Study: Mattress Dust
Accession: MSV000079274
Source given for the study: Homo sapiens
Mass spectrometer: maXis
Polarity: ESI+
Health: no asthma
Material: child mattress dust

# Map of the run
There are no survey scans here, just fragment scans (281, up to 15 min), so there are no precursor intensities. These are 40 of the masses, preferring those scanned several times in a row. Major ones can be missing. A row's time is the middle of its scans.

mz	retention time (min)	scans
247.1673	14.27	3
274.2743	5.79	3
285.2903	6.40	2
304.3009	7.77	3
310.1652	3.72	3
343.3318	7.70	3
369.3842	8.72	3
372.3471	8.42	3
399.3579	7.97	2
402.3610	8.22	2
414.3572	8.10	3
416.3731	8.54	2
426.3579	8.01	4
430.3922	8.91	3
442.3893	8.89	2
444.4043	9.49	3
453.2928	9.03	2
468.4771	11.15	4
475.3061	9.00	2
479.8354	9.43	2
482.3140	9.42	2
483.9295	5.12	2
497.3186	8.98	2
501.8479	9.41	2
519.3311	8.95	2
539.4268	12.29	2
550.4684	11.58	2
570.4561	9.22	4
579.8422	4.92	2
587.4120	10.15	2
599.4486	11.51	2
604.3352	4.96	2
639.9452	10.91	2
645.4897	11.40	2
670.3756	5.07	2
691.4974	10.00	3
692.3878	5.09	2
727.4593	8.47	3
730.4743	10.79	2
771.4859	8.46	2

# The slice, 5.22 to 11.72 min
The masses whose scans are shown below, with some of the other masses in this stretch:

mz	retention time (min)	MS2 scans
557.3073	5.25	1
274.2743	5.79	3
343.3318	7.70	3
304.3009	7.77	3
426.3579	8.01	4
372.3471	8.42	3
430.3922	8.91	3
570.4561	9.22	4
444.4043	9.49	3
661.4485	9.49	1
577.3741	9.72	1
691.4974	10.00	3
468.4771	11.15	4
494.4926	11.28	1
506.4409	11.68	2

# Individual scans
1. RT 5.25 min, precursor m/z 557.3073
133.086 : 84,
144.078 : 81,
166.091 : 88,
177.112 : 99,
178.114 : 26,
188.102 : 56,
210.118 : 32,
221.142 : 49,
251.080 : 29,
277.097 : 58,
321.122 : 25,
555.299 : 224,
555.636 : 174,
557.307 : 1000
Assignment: Best ion formula, uncertain: C30H46NaO8+.

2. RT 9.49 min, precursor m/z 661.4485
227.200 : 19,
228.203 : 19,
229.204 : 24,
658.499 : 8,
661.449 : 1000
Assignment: Best ion formula, uncertain: C33H66NaO11+. This ion alone may not settle the call.

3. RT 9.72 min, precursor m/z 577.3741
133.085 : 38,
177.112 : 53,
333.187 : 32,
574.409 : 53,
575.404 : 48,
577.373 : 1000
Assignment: Best ion formula, uncertain: C33H53O8+. Estimated probability 0.51.

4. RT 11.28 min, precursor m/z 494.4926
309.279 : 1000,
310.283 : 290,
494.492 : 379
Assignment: Likely formula C32H64NO2 ([M]+, ion C32H64NO2+). A better scan would help confirm this. Estimated probability 0.76.
Chance of each structure for C32H64NO2 [M]+: CCCCCCCCC=CCCCCCCCC(=O)OCC[N+](C)(C)CCCCCCCCCC (in silico) (10%); something else (90%)

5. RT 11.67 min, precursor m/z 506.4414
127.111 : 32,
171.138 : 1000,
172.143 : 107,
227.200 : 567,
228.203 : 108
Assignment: Ranked ion formulas (unconfirmed): C28H60NO6+ 0.40.

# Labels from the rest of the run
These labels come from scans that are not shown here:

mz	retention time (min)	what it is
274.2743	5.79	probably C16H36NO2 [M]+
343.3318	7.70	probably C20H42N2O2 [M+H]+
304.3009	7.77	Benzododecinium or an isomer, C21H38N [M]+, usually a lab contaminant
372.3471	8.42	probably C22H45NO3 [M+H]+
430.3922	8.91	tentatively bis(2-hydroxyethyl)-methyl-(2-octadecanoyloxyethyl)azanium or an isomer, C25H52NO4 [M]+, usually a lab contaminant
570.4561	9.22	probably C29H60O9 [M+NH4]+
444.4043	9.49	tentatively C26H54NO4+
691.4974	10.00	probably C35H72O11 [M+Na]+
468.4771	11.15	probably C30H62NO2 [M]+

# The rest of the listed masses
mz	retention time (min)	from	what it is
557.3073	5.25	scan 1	tentatively C30H46NaO8+
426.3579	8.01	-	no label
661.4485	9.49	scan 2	tentatively C33H66NaO11+
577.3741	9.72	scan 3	tentatively C33H53O8+, in a PEG-type series, so probably a contaminant
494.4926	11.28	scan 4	probably C32H64NO2 [M]+
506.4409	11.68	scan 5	no label